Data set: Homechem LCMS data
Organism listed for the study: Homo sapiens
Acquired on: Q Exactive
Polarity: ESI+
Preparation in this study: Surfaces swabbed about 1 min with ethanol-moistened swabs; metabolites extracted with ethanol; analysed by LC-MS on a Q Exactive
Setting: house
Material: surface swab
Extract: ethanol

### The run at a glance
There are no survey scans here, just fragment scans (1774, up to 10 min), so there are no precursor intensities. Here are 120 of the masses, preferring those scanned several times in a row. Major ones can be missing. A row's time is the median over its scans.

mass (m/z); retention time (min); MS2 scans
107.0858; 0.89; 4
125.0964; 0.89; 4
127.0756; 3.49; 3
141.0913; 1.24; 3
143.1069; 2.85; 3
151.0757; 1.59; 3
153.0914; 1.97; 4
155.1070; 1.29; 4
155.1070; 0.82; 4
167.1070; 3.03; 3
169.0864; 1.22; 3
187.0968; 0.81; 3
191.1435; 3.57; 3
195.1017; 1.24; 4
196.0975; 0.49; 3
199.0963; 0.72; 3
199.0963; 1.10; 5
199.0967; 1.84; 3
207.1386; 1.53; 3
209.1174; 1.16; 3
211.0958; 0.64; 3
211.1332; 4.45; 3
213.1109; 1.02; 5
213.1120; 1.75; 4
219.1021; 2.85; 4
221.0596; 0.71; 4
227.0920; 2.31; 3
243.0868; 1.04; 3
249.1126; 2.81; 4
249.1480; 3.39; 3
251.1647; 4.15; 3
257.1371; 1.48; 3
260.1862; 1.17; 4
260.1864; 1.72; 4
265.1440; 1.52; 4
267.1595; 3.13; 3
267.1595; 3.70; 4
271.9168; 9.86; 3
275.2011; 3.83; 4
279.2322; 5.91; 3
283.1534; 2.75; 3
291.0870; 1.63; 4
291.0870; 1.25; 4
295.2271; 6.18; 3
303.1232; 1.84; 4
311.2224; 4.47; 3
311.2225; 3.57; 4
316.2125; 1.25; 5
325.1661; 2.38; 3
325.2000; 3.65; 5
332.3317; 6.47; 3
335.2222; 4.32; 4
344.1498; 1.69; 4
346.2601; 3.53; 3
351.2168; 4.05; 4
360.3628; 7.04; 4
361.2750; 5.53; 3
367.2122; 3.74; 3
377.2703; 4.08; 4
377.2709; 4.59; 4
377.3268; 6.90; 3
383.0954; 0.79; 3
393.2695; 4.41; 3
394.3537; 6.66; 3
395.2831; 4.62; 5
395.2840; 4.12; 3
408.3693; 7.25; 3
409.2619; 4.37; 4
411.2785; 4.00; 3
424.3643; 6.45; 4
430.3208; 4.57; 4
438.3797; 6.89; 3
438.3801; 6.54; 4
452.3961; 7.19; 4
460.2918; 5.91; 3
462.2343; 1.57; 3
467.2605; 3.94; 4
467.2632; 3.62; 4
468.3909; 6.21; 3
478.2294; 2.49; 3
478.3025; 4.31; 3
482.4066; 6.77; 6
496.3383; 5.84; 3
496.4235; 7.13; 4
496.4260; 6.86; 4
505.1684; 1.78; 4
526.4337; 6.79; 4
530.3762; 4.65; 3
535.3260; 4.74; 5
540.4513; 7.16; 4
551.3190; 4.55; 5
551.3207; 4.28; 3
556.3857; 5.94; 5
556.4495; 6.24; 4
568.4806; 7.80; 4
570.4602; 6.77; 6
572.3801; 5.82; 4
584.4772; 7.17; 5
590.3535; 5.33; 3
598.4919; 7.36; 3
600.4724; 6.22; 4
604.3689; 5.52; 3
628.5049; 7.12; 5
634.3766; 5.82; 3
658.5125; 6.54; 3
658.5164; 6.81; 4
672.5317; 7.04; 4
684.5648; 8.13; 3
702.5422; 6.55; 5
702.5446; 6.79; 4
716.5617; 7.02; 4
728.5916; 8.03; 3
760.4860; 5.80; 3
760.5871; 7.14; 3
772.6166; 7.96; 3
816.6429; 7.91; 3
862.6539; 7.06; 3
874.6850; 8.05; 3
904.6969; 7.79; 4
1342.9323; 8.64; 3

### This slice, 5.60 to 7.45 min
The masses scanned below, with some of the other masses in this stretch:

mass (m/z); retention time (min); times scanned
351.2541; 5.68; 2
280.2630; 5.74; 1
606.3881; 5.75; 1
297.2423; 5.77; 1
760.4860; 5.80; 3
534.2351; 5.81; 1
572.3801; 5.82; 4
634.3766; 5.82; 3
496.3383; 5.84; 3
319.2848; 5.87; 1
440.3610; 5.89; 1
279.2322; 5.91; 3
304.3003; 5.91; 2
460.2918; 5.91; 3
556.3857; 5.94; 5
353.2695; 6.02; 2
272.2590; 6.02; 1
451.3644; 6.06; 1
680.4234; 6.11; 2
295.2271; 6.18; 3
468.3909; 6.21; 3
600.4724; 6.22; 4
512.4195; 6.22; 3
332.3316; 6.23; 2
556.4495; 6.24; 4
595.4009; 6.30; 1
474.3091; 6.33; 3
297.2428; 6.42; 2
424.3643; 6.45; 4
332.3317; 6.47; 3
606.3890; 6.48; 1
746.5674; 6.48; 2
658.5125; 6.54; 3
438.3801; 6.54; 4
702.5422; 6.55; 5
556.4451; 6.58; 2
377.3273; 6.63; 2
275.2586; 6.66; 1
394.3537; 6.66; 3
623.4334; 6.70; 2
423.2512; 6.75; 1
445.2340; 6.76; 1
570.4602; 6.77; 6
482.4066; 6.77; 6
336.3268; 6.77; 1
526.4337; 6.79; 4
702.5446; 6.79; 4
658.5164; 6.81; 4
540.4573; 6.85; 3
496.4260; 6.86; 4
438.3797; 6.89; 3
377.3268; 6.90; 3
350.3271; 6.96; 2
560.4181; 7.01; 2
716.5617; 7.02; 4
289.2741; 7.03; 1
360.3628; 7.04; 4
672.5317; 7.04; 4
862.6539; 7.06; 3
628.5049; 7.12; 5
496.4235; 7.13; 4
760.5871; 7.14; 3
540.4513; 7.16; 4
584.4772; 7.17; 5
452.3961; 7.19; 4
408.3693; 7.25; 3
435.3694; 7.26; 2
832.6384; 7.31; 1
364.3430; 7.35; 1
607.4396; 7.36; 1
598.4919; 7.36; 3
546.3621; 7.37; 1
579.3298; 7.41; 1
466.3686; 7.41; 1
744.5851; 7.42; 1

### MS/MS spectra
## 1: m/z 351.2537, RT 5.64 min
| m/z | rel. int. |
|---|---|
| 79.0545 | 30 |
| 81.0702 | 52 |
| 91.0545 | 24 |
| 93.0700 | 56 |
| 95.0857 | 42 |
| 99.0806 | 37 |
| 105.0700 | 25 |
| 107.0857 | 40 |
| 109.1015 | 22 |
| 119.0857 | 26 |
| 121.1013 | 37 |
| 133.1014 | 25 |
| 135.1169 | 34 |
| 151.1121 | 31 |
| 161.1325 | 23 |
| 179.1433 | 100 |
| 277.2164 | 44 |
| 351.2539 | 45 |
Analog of FA 18:3;O; mass difference +56.0262, +C3H4O. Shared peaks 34, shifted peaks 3. Likely C21H34O4, observed as [M+H]+. Treat the relationship as a lead only.
Annotated peaks:
- 79.0545 = C6H7+
- 81.0702 = C6H9+
- 91.0545 = C7H7+
- 93.0700 = C7H9+
- 95.0857 = C7H11+
- 99.0806 = C6H11O+
- 105.0700 = C8H9+
- 107.0857 = C8H11+
- 109.1015 = C8H13+
- 119.0857 = C9H11+
- 121.1013 = C9H13+
- 133.1014 = C10H13+
- 135.1169 = C10H15+
- 151.1121 = C10H15O+
- 161.1325 = C12H17+ (C9H18O4 lost)
- 179.1433 = C12H19O+ (C9H16O3 lost)
- 277.2164 = C18H29O2+ (C3H6O2 lost)
- 351.2539 = C21H35O4+ precursor

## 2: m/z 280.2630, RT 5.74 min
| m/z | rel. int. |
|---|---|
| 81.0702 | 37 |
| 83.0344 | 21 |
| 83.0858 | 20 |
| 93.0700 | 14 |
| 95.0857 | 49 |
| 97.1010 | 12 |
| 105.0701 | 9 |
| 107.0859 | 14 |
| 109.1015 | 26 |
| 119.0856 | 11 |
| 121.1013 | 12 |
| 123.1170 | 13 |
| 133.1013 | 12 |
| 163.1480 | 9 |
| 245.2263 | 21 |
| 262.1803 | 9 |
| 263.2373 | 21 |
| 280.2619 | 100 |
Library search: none. Candidate ion formulas, none certain: C18H34NO+, score 0.50. Losses from the precursor: NH3 to 263.2373, H2O + NH3 to 245.2263. Small ions: 163.1480 C12H19+, 123.1170 C9H15+, 121.1013 C9H13+, 109.1015 C8H13+, 107.0859 C8H11+, 97.1010 C7H13+, 95.0857 C7H11+, 93.0700 C7H9+, 83.0858 C6H11+, 81.0702 C6H9+.

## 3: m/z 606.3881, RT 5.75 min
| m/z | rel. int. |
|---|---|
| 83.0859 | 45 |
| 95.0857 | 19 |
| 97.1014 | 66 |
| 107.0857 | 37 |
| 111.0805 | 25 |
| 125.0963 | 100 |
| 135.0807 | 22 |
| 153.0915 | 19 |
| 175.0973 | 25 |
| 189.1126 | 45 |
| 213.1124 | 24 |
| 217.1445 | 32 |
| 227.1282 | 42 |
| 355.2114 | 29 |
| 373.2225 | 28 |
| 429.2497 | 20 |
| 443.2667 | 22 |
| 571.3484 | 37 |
Likely formula C30H52O11 ([M+NH4]+, ion C30H56NO11+). (p = 0.98).
Annotated peaks:
- 83.0859 = C6H11+
- 95.0857 = C7H11+
- 97.1014 = C7H13+
- 107.0857 = C8H11+
- 111.0805 = C7H11O+
- 153.0915 = C9H13O2+
- 175.0973 = C8H15O4+
- 189.1126 = C9H17O4+
- 213.1124 = C11H17O4+
- 217.1445 = C11H21O4+
- 227.1282 = C12H19O4+
- 355.2114 = C19H31O6+
- 373.2225 = C19H33O7+
- 429.2497 = C22H37O8+ (C8H19NO3 lost)
- 571.3484 = C30H51O10+ (H2O + NH3 lost)

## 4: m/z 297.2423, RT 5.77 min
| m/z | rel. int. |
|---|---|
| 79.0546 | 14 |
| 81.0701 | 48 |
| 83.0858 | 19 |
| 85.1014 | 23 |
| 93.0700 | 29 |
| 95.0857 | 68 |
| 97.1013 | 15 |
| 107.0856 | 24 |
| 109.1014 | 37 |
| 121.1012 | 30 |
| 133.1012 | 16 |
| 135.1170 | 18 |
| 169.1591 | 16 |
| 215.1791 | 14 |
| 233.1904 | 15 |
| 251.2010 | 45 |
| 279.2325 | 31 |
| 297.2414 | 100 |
Ion formula C18H33O3+; adduct and structure open. (p = 1.00).
Annotated peaks:
- 79.0546 = C6H7+
- 81.0701 = C6H9+
- 83.0858 = C6H11+
- 85.1014 = C6H13+
- 93.0700 = C7H9+
- 95.0857 = C7H11+
- 97.1013 = C7H13+
- 107.0856 = C8H11+ (C10H22O3 lost)
- 109.1014 = C8H13+ (C10H20O3 lost)
- 121.1012 = C9H13+ (C9H20O3 lost)
- 133.1012 = C10H13+
- 135.1170 = C10H15+ (C8H18O3 lost)
- 169.1591 = C11H21O+ (C7H12O2 lost)
- 215.1791 = C16H23+
- 233.1904 = C16H25O+
- 251.2010 = C16H27O2+ (C2H6O lost)
- 279.2325 = C18H31O2+ (H2O lost)
- 297.2414 = C18H33O3+ precursor

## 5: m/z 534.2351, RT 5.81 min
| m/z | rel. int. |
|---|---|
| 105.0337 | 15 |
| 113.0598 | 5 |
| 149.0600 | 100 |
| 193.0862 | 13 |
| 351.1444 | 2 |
Likely formula C27H32O10 ([M+NH4]+, ion C27H36NO10+). (p = 0.94).
Ranked candidates for C27H32O10 [M+NH4]+:
- O=C(CCCC(=O)OCCOCCOC(=O)c1ccccc1)OCCOCCOC(=O)c1ccccc1 (in silico): 0.17
- CC(CC(=O)OCCOCCOC(=O)c1ccccc1)C(=O)OCCOCCOC(=O)c1ccccc1 (in silico): 0.03
- something else: 0.80
Annotated peaks:
- 105.0337 = C7H5O+
- 113.0598 = C6H9O2+
- 149.0600 = C9H9O2+
- 193.0862 = C11H13O3+

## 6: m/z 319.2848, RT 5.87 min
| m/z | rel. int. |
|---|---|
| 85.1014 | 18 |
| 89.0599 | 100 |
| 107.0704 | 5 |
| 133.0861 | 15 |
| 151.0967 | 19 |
Neutral formula C18H38O4 ([M+H]+); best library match Triethylene Glycol Monododecyl Ether, SMILES CCCCCCCCCCCCOCCOCCOCCO. The spectrum does not place double bonds or branches.
Annotated peaks:
- 85.1014 = C6H13+
- 107.0704 = C4H11O3+
- 151.0967 = C6H15O4+ (C12H24 lost)

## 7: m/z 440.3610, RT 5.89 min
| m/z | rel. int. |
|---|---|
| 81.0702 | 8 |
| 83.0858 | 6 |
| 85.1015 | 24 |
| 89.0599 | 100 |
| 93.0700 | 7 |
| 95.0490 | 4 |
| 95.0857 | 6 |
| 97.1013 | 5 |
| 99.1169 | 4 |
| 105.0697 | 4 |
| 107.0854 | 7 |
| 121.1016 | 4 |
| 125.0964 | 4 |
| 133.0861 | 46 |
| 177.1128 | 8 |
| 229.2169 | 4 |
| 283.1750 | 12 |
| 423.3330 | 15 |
Likely formula C22H46O7 ([M+NH4]+, ion C22H50NO7+). (p = 0.98).
Ranked candidates for C22H46O7 [M+NH4]+:
- CCCCCCCCCCOCCOCCOCCOCCOCCOCCO: 0.44
- CC(C)CCCCCCCOCCOCCOCCOCCOCCOCCO: 0.05
- something else: 0.51
Annotated peaks:
- 81.0702 = C6H9+
- 83.0858 = C6H11+
- 85.1015 = C6H13+
- 89.0599 = C4H9O2+
- 93.0700 = C7H9+
- 95.0857 = C7H11+
- 97.1013 = C7H13+
- 107.0854 = C8H11+
- 121.1016 = C9H13+
- 133.0861 = C6H13O3+
- 177.1128 = C8H17O4+
- 229.2169 = C14H29O2+
- 283.1750 = C12H27O7+ (C10H23N lost)
- 423.3330 = C22H47O7+ (NH3 lost)

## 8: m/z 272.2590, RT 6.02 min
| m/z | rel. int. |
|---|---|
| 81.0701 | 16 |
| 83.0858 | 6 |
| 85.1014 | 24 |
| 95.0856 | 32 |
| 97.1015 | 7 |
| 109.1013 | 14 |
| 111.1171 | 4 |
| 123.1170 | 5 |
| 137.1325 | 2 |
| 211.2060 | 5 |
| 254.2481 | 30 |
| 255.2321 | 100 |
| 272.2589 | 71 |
Tentative: Myristoyl Ethanolamide (C16H33NO2, [M+H]+), C(CCCCCCCCCCCC)C(=O)NCCO, or a close isomer. Chain isomers are possible.
Annotated peaks:
- 81.0701 = C6H9+
- 83.0858 = C6H11+ (C10H23NO2 lost)
- 85.1014 = C6H13+ (C10H21NO2 lost)
- 95.0856 = C7H11+
- 97.1015 = C7H13+ (C9H21NO2 lost)
- 109.1013 = C8H13+
- 111.1171 = C8H15+ (C8H19NO2 lost)
- 123.1170 = C9H15+
- 211.2060 = C14H27O+ (C2H7NO lost)
- 254.2481 = C16H32NO+ (H2O lost)
- 255.2321 = C16H31O2+ (NH3 lost)
- 272.2589 = C16H34NO2+ precursor

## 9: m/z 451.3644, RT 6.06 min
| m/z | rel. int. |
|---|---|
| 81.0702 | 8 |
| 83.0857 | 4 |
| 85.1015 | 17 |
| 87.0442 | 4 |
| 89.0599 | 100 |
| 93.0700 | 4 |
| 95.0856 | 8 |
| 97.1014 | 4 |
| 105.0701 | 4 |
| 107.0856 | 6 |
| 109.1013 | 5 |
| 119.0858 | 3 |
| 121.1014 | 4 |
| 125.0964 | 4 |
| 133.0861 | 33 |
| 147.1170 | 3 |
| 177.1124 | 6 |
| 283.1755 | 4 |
Likely formula C24H50O7 ([M+H]+, ion C24H51O7+). (p = 0.93).
Annotated peaks:
- 81.0702 = C6H9+
- 83.0857 = C6H11+
- 85.1015 = C6H13+
- 95.0856 = C7H11+
- 105.0701 = C8H9+
- 107.0856 = C8H11+
- 109.1013 = C8H13+

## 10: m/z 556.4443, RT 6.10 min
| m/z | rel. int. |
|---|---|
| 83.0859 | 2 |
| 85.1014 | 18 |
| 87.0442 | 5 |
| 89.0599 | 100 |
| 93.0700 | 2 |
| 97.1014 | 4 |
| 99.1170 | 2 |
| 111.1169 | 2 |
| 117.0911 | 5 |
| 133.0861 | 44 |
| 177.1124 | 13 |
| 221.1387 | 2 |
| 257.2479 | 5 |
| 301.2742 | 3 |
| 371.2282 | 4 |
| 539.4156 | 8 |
Ion formula C28H62NO9+; adduct and structure open. (p = 1.00). Class: Organooxygen compounds.
Annotated peaks:
- 85.1014 = C6H13+
- 87.0442 = C4H7O2+
- 89.0599 = C4H9O2+
- 97.1014 = C7H13+
- 117.0911 = C6H13O2+
- 133.0861 = C6H13O3+
- 177.1124 = C8H17O4+
- 257.2479 = C16H33O2+
- 539.4156 = C28H59O9+ (NH3 lost)

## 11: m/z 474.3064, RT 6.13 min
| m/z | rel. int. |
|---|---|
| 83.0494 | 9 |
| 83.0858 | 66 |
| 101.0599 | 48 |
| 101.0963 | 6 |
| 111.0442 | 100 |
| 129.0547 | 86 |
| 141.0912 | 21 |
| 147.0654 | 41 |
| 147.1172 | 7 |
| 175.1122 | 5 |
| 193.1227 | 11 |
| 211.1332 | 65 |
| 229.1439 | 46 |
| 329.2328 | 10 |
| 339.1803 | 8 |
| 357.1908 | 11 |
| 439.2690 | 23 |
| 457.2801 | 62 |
Likely formula C24H40O8 ([M+NH4]+, ion C24H44NO8+). (p = 0.95).
Ranked candidates for C24H40O8 [M+NH4]+:
- O=C1CCCCC(=O)OCCCCCCOC(=O)CCCCC(=O)OCCCCCCO1 (in silico): 0.21
- something else: 0.79
Annotated peaks:
- 83.0494 = C5H7O+
- 83.0858 = C6H11+
- 101.0599 = C5H9O2+
- 101.0963 = C6H13O+
- 111.0442 = C6H7O2+
- 129.0547 = C6H9O3+
- 141.0912 = C8H13O2+
- 147.0654 = C6H11O4+
- 147.1172 = C11H15+
- 175.1122 = C12H15O+
- 193.1227 = C12H17O2+
- 211.1332 = C12H19O3+
- 229.1439 = C12H21O4+
- 329.2328 = C18H33O5+ (C6H11NO3 lost)
- 357.1908 = C18H29O7+ (C6H15NO lost)
- 439.2690 = C24H39O7+ (H2O + NH3 lost)
- 457.2801 = C24H41O8+ (NH3 lost)

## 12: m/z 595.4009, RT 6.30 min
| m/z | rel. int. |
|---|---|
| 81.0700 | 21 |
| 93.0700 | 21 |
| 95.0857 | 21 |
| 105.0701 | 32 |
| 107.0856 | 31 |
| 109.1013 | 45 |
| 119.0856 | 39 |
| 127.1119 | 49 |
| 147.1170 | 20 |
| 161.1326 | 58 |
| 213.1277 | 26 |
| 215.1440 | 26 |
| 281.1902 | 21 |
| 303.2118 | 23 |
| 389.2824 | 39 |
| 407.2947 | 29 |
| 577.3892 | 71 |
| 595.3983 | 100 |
Best ion formula, uncertain: C37H55O6+. This ion alone may not settle the call. (p = 0.83).
Annotated peaks:
- 81.0700 = C6H9+
- 93.0700 = C7H9+
- 95.0857 = C7H11+
- 105.0701 = C8H9+
- 107.0856 = C8H11+
- 109.1013 = C8H13+
- 119.0856 = C9H11+
- 127.1119 = C8H15O+
- 147.1170 = C11H15+
- 161.1326 = C12H17+
- 213.1277 = C15H17O+
- 215.1440 = C15H19O+
- 281.1902 = C20H25O+
- 303.2118 = C23H27+
- 407.2947 = C28H39O2+ (C9H16O4 lost)
- 577.3892 = C37H53O5+ (H2O lost)
- 595.3983 = C37H55O6+ precursor

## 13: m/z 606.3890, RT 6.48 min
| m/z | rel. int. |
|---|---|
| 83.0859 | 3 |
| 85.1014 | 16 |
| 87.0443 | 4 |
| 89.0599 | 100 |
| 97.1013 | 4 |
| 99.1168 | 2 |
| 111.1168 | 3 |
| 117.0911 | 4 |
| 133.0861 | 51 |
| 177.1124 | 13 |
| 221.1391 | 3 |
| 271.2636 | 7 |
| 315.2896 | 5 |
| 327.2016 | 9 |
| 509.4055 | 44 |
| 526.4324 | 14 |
Likely formula C27H56O11S ([M+NH4]+, ion C27H60NO11S+). (p = 0.92). Class: Organic sulfuric acids and derivatives.
Ranked candidates for C27H56O11S [M+NH4]+:
- CCCCCCCCCCCCCOCCOCCOCCOCCOCCOCCOCCOS(=O)(=O)O: 0.47
- something else: 0.53
Annotated peaks:
- 85.1014 = C6H13+
- 87.0443 = C4H7O2+
- 89.0599 = C4H9O2+
- 117.0911 = C6H13O2+
- 133.0861 = C6H13O3+
- 177.1124 = C8H17O4+
- 271.2636 = C17H35O2+
- 315.2896 = C19H39O3+
- 327.2016 = C14H31O8+
- 509.4055 = C27H57O8+ (H3NO3S lost)

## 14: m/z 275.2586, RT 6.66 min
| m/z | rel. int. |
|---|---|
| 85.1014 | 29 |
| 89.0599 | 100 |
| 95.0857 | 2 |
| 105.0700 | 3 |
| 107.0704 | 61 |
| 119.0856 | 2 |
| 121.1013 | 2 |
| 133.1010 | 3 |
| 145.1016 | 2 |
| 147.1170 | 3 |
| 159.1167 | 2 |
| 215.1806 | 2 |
Likely formula C16H34O3 ([M+H]+, ion C16H35O3+). (p = 0.98).
Ranked candidates for C16H34O3 [M+H]+:
- 2-(2-dodecoxyethoxy)ethanol, CCCCCCCCCCCCOCCOCCO: 0.56
- something else: 0.44
Annotated peaks:
- 85.1014 = C6H13+ (C10H22O3 lost)
- 107.0704 = C4H11O3+ (C12H24 lost)

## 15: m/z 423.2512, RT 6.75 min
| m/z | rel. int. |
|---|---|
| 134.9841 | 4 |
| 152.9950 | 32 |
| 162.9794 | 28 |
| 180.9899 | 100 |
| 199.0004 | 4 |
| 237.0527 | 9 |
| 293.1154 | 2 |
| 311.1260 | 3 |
[M+H]+ of C20H39O7P; best candidate, uncertain: dibutyl 2-dibutoxyphosphorylbutanedioate, CCCCOC(=O)CC(C(=O)OCCCC)P(=O)(OCCCC)OCCCC. (p = 0.64).
Ranked candidates for C20H39O7P [M+H]+:
- dibutyl 2-dibutoxyphosphorylbutanedioate, CCCCOC(=O)CC(C(=O)OCCCC)P(=O)(OCCCC)OCCCC: 0.64
- something else: 0.36
Annotated peaks:
- 152.9950 = C3H6O5P+
- 162.9794 = C4H4O5P+
- 180.9899 = C4H6O6P+
- 199.0004 = C4H8O7P+
- 237.0527 = C8H14O6P+ (C12H26O lost)

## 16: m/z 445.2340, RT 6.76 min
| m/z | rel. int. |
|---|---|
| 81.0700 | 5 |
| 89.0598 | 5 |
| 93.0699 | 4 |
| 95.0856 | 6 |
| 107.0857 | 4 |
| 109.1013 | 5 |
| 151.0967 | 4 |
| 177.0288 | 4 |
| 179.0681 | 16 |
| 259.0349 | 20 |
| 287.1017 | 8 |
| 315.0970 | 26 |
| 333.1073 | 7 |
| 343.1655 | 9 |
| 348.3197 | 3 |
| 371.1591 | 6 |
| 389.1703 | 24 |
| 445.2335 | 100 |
Appears at about the same time as scan 15, and the two masses fit one molecule, C20H39O7P, as [M+H]+ there and [M+Na]+ here. So this ion is probably C20H39NaO7P+.
Ranked candidates for C20H39O7P [M+Na]+:
- dibutyl 2-dibutoxyphosphorylbutanedioate, CCCCOC(=O)CC(C(=O)OCCCC)P(=O)(OCCCC)OCCCC: 0.54
- CC(C)COC(=O)CC(C(=O)OCC(C)C)P(=O)(OCC(C)C)OCC(C)C (in silico): 0.06
- something else: 0.40
Annotated peaks:
- 81.0700 = C6H9+
- 89.0598 = C4H9O2+
- 93.0699 = C7H9+
- 95.0856 = C7H11+
- 107.0857 = C8H11+
- 109.1013 = C8H13+
- 151.0967 = C6H15O4+
- 177.0288 = C4H11NaO4P+
- 179.0681 = C8H12NaO3+
- 259.0349 = C8H13NaO6P+ (C12H26O lost)
- 287.1017 = C11H21NaO5P+ (C9H18O2 lost)
- 315.0970 = C12H21NaO6P+ (C8H18O lost)
- 333.1073 = C12H23NaO7P+ (C8H16 lost)
- 343.1655 = C15H29NaO5P+ (C5H10O2 lost)
- 371.1591 = C16H29NaO6P+ (C4H10O lost)
- 389.1703 = C16H31NaO7P+ (C4H8 lost)
- 445.2335 = C20H39NaO7P+ precursor

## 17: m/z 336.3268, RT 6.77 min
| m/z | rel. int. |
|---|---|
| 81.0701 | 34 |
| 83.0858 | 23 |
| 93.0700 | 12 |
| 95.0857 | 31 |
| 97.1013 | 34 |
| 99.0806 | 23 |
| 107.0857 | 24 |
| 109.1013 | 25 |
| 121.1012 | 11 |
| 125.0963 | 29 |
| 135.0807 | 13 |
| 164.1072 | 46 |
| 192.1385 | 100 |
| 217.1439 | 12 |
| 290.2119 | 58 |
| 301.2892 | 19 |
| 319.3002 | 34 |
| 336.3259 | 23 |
Best ion formula, uncertain: C22H42NO+. (p = 0.84).
Annotated peaks:
- 81.0701 = C6H9+
- 83.0858 = C6H11+
- 93.0700 = C7H9+
- 95.0857 = C7H11+
- 97.1013 = C7H13+
- 99.0806 = C6H11O+
- 107.0857 = C8H11+
- 109.1013 = C8H13+
- 121.1012 = C9H13+
- 301.2892 = C22H37+ (H2O + NH3 lost)
- 319.3002 = C22H39O+ (NH3 lost)
- 336.3259 = C22H42NO+ precursor

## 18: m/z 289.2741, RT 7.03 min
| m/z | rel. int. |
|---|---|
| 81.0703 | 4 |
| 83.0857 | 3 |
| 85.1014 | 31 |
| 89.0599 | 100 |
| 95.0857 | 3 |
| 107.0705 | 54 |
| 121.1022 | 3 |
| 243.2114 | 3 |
Likely formula C17H36O3 ([M+H]+, ion C17H37O3+). (p = 0.98).
Annotated peaks:
- 85.1014 = C6H13+
- 107.0705 = C4H11O3+ (C13H26 lost)

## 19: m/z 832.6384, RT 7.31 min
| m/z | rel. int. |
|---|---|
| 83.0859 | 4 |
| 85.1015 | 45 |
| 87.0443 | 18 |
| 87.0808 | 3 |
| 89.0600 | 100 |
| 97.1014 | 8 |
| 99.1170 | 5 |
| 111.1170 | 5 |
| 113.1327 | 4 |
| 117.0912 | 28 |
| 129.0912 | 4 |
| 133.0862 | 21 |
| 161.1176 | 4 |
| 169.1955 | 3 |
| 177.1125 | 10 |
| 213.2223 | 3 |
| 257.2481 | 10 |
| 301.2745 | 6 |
[M+NH4]+ of C42H86O14; a weak lead is CCCCCCCCCCCCCCCCOCCOCCOCCOCCOCCOCCOCCOCCOCCOCCOCCOCCOCCO or something close to it. (p = 0.52). Class: Organooxygen compounds.
Annotated peaks:
- 85.1015 = C6H13+
- 87.0443 = C4H7O2+
- 89.0600 = C4H9O2+
- 97.1014 = C7H13+
- 99.1170 = C7H15+
- 111.1170 = C8H15+
- 117.0912 = C6H13O2+
- 133.0862 = C6H13O3+
- 161.1176 = C8H17O3+
- 177.1125 = C8H17O4+
- 257.2481 = C16H33O2+
- 301.2745 = C18H37O3+

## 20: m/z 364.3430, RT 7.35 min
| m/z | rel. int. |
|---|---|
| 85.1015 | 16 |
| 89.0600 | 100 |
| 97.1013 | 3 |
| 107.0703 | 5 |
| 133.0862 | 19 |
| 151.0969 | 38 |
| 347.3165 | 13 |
[M+NH4]+ of C20H42O4; a weak lead is 2-[2-(2-tetradecoxyethoxy)ethoxy]ethanol, CCCCCCCCCCCCCCOCCOCCOCCO or something close to it. (p = 0.61).
Annotated peaks:
- 85.1015 = C6H13+
- 107.0703 = C4H11O3+
- 151.0969 = C6H15O4+
- 347.3165 = C20H43O4+ (NH3 lost)

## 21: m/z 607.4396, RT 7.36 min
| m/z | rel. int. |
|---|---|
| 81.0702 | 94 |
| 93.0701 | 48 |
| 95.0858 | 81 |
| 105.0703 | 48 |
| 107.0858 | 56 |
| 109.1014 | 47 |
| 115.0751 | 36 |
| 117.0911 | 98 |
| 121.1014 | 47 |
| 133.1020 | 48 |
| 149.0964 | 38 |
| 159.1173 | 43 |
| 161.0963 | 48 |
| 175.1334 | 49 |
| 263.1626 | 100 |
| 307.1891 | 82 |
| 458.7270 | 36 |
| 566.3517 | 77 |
Best ion formula, uncertain: C39H59O5+. A better scan would help confirm this. (p = 0.81).
Annotated peaks:
- 81.0702 = C6H9+
- 93.0701 = C7H9+
- 95.0858 = C7H11+
- 105.0703 = C8H9+
- 107.0858 = C8H11+
- 109.1014 = C8H13+
- 115.0751 = C6H11O2+
- 117.0911 = C6H13O2+
- 121.1014 = C9H13+
- 133.1020 = C10H13+
- 149.0964 = C10H13O+
- 159.1173 = C12H15+
- 161.0963 = C11H13O+
- 175.1334 = C9H19O3+

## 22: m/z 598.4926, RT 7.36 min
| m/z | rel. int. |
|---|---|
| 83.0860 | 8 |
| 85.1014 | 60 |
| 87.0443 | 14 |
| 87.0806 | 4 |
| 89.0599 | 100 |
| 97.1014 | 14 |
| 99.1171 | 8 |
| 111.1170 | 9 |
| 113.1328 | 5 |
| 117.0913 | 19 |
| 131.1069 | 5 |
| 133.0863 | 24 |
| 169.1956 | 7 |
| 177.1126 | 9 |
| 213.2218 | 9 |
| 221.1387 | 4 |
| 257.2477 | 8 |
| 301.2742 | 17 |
Likely formula C31H64O9 ([M+NH4]+, ion C31H68NO9+). A better scan would help confirm this. (p = 0.76).
Annotated peaks:
- 83.0860 = C6H11+
- 85.1014 = C6H13+
- 87.0443 = C4H7O2+
- 87.0806 = C5H11O+
- 97.1014 = C7H13+
- 99.1171 = C7H15+
- 111.1170 = C8H15+
- 113.1328 = C8H17+
- 117.0913 = C6H13O2+
- 131.1069 = C7H15O2+
- 169.1956 = C12H25+
- 213.2218 = C14H29O+
- 257.2477 = C16H33O2+
- 301.2742 = C18H37O3+

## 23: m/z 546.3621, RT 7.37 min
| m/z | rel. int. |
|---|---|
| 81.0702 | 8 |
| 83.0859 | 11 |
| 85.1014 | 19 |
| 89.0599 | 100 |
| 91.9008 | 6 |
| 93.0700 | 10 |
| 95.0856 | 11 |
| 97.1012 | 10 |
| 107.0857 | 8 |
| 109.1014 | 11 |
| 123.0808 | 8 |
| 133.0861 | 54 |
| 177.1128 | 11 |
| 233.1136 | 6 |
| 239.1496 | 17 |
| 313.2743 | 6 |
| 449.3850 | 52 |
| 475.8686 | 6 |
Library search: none. Candidate ion formulas, none certain: C26H53NNaO9+, score 0.15. Small ions: 133.0861 C6H13O3+, 109.1014 C8H13+, 107.0857 C8H11+, 97.1012 C7H13+, 95.0856 C7H11+, 93.0700 C7H9+, 89.0599 C4H9O2+, 85.1014 C6H13+, 83.0859 C6H11+, 81.0702 C6H9+.

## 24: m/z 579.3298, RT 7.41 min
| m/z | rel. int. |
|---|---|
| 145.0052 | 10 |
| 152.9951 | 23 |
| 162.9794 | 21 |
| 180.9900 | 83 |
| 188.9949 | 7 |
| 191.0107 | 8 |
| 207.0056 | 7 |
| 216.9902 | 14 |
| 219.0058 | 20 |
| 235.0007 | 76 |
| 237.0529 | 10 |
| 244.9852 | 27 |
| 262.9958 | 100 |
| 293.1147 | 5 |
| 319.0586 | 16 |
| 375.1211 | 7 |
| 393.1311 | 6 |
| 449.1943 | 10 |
Likely formula C28H51O10P ([M+H]+, ion C28H52O10P+). (p = 0.86).
Ranked candidates for C28H51O10P [M+H]+:
- CCCCOC(=O)CC(C(=O)OCCCC)P(=O)(OCCCC)C(CC(=O)OCCCC)C(=O)OCCCC (in silico): 0.18
- something else: 0.82
Annotated peaks:
- 145.0052 = C5H6O3P+
- 152.9951 = C3H6O5P+
- 162.9794 = C4H4O5P+
- 180.9900 = C4H6O6P+
- 188.9949 = C6H6O5P+
- 191.0107 = C6H8O5P+
- 207.0056 = C6H8O6P+
- 216.9902 = C7H6O6P+
- 219.0058 = C7H8O6P+
- 235.0007 = C7H8O7P+
- 237.0529 = C8H14O6P+
- 244.9852 = C8H6O7P+
- 262.9958 = C8H8O8P+
- 293.1147 = C12H22O6P+
- 393.1311 = C16H26O9P+ (C12H26O lost)
- 449.1943 = C20H34O9P+ (C8H18O lost)

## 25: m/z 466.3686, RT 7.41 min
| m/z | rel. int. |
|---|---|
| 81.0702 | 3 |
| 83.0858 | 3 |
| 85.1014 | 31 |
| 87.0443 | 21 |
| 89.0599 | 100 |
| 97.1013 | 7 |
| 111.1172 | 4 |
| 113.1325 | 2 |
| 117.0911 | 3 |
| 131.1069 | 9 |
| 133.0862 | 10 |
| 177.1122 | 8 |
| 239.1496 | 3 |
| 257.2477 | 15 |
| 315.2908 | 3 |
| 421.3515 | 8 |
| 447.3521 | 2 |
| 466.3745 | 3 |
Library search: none. No confident formula. Small ions: 133.0862 C6H13O3+, 131.1069 C7H15O2+, 97.1013 C7H13+, 89.0599 C4H9O2+, 87.0443 C4H7O2+, 85.1014 C6H13+.

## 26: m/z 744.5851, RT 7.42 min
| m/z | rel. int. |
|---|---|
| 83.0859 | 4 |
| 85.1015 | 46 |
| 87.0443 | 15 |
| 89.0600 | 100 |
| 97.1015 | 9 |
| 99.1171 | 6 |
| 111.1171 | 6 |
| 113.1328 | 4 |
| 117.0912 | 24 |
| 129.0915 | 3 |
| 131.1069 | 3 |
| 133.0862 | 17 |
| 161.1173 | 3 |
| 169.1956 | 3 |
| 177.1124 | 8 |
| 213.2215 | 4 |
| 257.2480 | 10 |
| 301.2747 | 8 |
[M+NH4]+ of C38H78O12; a weak lead is CCCCCCCCCCCCCCCCOCCOCCOCCOCCOCCOCCOCCOCCOCCOCCOCCO or something close to it. (p = 0.52).
Annotated peaks:
- 83.0859 = C6H11+
- 85.1015 = C6H13+
- 87.0443 = C4H7O2+
- 89.0600 = C4H9O2+
- 97.1015 = C7H13+
- 99.1171 = C7H15+
- 111.1171 = C8H15+
- 117.0912 = C6H13O2+
- 133.0862 = C6H13O3+
- 177.1124 = C8H17O4+
- 257.2480 = C16H33O2+
- 301.2747 = C18H37O3+

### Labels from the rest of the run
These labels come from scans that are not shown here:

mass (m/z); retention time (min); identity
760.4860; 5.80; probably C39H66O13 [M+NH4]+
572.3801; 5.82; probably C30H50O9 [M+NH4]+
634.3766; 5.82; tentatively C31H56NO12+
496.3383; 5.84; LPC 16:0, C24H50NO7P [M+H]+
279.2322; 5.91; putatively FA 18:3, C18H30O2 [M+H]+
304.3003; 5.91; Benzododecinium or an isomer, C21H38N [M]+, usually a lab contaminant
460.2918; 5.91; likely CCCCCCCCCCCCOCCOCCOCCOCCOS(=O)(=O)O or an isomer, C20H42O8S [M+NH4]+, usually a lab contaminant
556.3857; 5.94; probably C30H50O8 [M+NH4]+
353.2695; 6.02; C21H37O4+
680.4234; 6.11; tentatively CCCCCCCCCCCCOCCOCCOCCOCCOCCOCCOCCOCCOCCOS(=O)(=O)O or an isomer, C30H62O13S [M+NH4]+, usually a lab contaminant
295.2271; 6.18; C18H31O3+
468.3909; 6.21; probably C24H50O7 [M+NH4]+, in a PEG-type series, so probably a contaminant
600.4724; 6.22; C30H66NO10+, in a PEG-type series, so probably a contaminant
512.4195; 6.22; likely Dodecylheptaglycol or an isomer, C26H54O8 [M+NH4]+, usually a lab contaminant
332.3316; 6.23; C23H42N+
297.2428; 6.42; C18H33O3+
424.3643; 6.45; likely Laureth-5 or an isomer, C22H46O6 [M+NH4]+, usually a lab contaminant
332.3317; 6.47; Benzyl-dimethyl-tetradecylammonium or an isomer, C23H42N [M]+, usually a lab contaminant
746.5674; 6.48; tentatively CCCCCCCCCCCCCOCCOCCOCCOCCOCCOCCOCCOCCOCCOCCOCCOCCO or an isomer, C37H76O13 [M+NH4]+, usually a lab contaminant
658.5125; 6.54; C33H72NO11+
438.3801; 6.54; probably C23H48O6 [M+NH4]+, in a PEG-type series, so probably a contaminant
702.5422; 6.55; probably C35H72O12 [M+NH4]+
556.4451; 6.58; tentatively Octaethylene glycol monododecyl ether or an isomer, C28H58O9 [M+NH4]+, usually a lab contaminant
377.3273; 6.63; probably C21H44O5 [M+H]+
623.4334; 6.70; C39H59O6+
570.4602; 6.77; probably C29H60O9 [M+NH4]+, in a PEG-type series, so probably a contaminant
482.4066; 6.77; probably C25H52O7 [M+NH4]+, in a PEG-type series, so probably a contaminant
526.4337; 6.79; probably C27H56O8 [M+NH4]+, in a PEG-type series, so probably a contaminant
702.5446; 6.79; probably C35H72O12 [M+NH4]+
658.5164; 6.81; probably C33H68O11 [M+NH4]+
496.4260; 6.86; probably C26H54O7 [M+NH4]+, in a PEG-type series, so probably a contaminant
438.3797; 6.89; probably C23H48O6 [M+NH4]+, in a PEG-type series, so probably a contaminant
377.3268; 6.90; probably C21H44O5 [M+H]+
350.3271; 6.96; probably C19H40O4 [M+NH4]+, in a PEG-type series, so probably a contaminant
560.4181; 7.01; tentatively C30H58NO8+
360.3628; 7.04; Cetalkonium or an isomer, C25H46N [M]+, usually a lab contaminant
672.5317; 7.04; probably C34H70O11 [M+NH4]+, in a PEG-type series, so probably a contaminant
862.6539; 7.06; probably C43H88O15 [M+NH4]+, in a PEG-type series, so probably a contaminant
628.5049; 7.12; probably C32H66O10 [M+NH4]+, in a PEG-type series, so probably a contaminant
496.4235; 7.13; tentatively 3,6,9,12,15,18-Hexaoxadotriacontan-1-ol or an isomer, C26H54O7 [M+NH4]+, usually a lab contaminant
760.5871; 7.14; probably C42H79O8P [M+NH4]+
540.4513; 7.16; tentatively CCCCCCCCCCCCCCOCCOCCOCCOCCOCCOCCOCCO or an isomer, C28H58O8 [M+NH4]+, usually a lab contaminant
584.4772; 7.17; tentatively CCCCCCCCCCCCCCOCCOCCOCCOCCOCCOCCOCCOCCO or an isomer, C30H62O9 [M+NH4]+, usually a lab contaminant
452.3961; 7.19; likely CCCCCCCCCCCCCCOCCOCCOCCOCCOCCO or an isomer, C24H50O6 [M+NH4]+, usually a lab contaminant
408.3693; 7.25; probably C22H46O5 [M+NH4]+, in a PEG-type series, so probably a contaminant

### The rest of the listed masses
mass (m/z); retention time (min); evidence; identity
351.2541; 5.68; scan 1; probably C21H34O4 [M+H]+
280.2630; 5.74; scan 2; unlabelled
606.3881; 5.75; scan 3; probably C30H52O11 [M+NH4]+
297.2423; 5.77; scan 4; C18H33O3+
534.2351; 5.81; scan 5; probably C27H32O10 [M+NH4]+
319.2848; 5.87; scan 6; putatively Triethylene Glycol Monododecyl Ether or an isomer, C18H38O4 [M+H]+, usually a lab contaminant
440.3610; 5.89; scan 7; probably C22H46O7 [M+NH4]+
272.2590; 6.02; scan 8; tentatively Myristoyl Ethanolamide or an isomer, C16H33NO2 [M+H]+
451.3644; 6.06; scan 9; probably C24H50O7 [M+H]+
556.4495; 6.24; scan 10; C28H62NO9+
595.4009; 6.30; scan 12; tentatively C37H55O6+
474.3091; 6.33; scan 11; probably C24H40O8 [M+NH4]+, in a PEG-type series, so probably a contaminant
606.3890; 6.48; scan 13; probably C27H56O11S [M+NH4]+, in a PEG-type series, so probably a contaminant
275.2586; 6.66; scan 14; probably C16H34O3 [M+H]+
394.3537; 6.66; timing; probably [M+NH4]+ of the molecule that gives 377.3273 (C21H44O5)
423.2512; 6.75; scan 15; tentatively dibutyl 2-dibutoxyphosphorylbutanedioate, C20H39O7P [M+H]+, usually a lab contaminant
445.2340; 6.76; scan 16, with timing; probably [M+Na]+ of the molecule that gives 423.2512 (tentatively dibutyl 2-dibutoxyphosphorylbutanedioate), usually a lab contaminant
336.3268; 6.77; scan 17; tentatively C22H42NO+
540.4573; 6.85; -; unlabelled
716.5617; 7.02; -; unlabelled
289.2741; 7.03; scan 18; probably C17H36O3 [M+H]+
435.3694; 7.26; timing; probably [M+H]+ of the molecule that gives 452.3961 (likely CCCCCCCCCCCCCCOCCOCCOCCOCCOCCO or an isomer), usually a lab contaminant
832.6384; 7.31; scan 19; tentatively CCCCCCCCCCCCCCCCOCCOCCOCCOCCOCCOCCOCCOCCOCCOCCOCCOCCOCCO or an isomer, C42H86O14 [M+NH4]+, usually a lab contaminant
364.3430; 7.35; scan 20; tentatively 2-[2-(2-tetradecoxyethoxy)ethoxy]ethanol or an isomer, C20H42O4 [M+NH4]+, usually a lab contaminant
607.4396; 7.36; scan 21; tentatively C39H59O5+
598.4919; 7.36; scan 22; probably C31H64O9 [M+NH4]+, in a PEG-type series, so probably a contaminant
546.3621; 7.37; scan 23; unlabelled
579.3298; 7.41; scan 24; probably C28H51O10P [M+H]+
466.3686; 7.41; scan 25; unlabelled
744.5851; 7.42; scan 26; tentatively CCCCCCCCCCCCCCCCOCCOCCOCCOCCOCCOCCOCCOCCOCCOCCOCCO or an isomer, C38H78O12 [M+NH4]+, usually a lab contaminant

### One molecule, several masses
- At 6.63 min, 2 masses probably come from one molecule, C21H44O5: 377.3273 [M+H]+ and 394.3537 [M+NH4]+.
- At 6.75 min, 2 masses probably come from one molecule, tentatively dibutyl 2-dibutoxyphosphorylbutanedioate (C20H39O7P), usually a lab contaminant: 423.2512 [M+H]+ and 445.2340 [M+Na]+.
- At 7.19 min, 2 masses probably come from one molecule, likely CCCCCCCCCCCCCCOCCOCCOCCOCCOCCO or an isomer (C24H50O6), usually a lab contaminant: 452.3961 [M+NH4]+ and 435.3694 [M+H]+.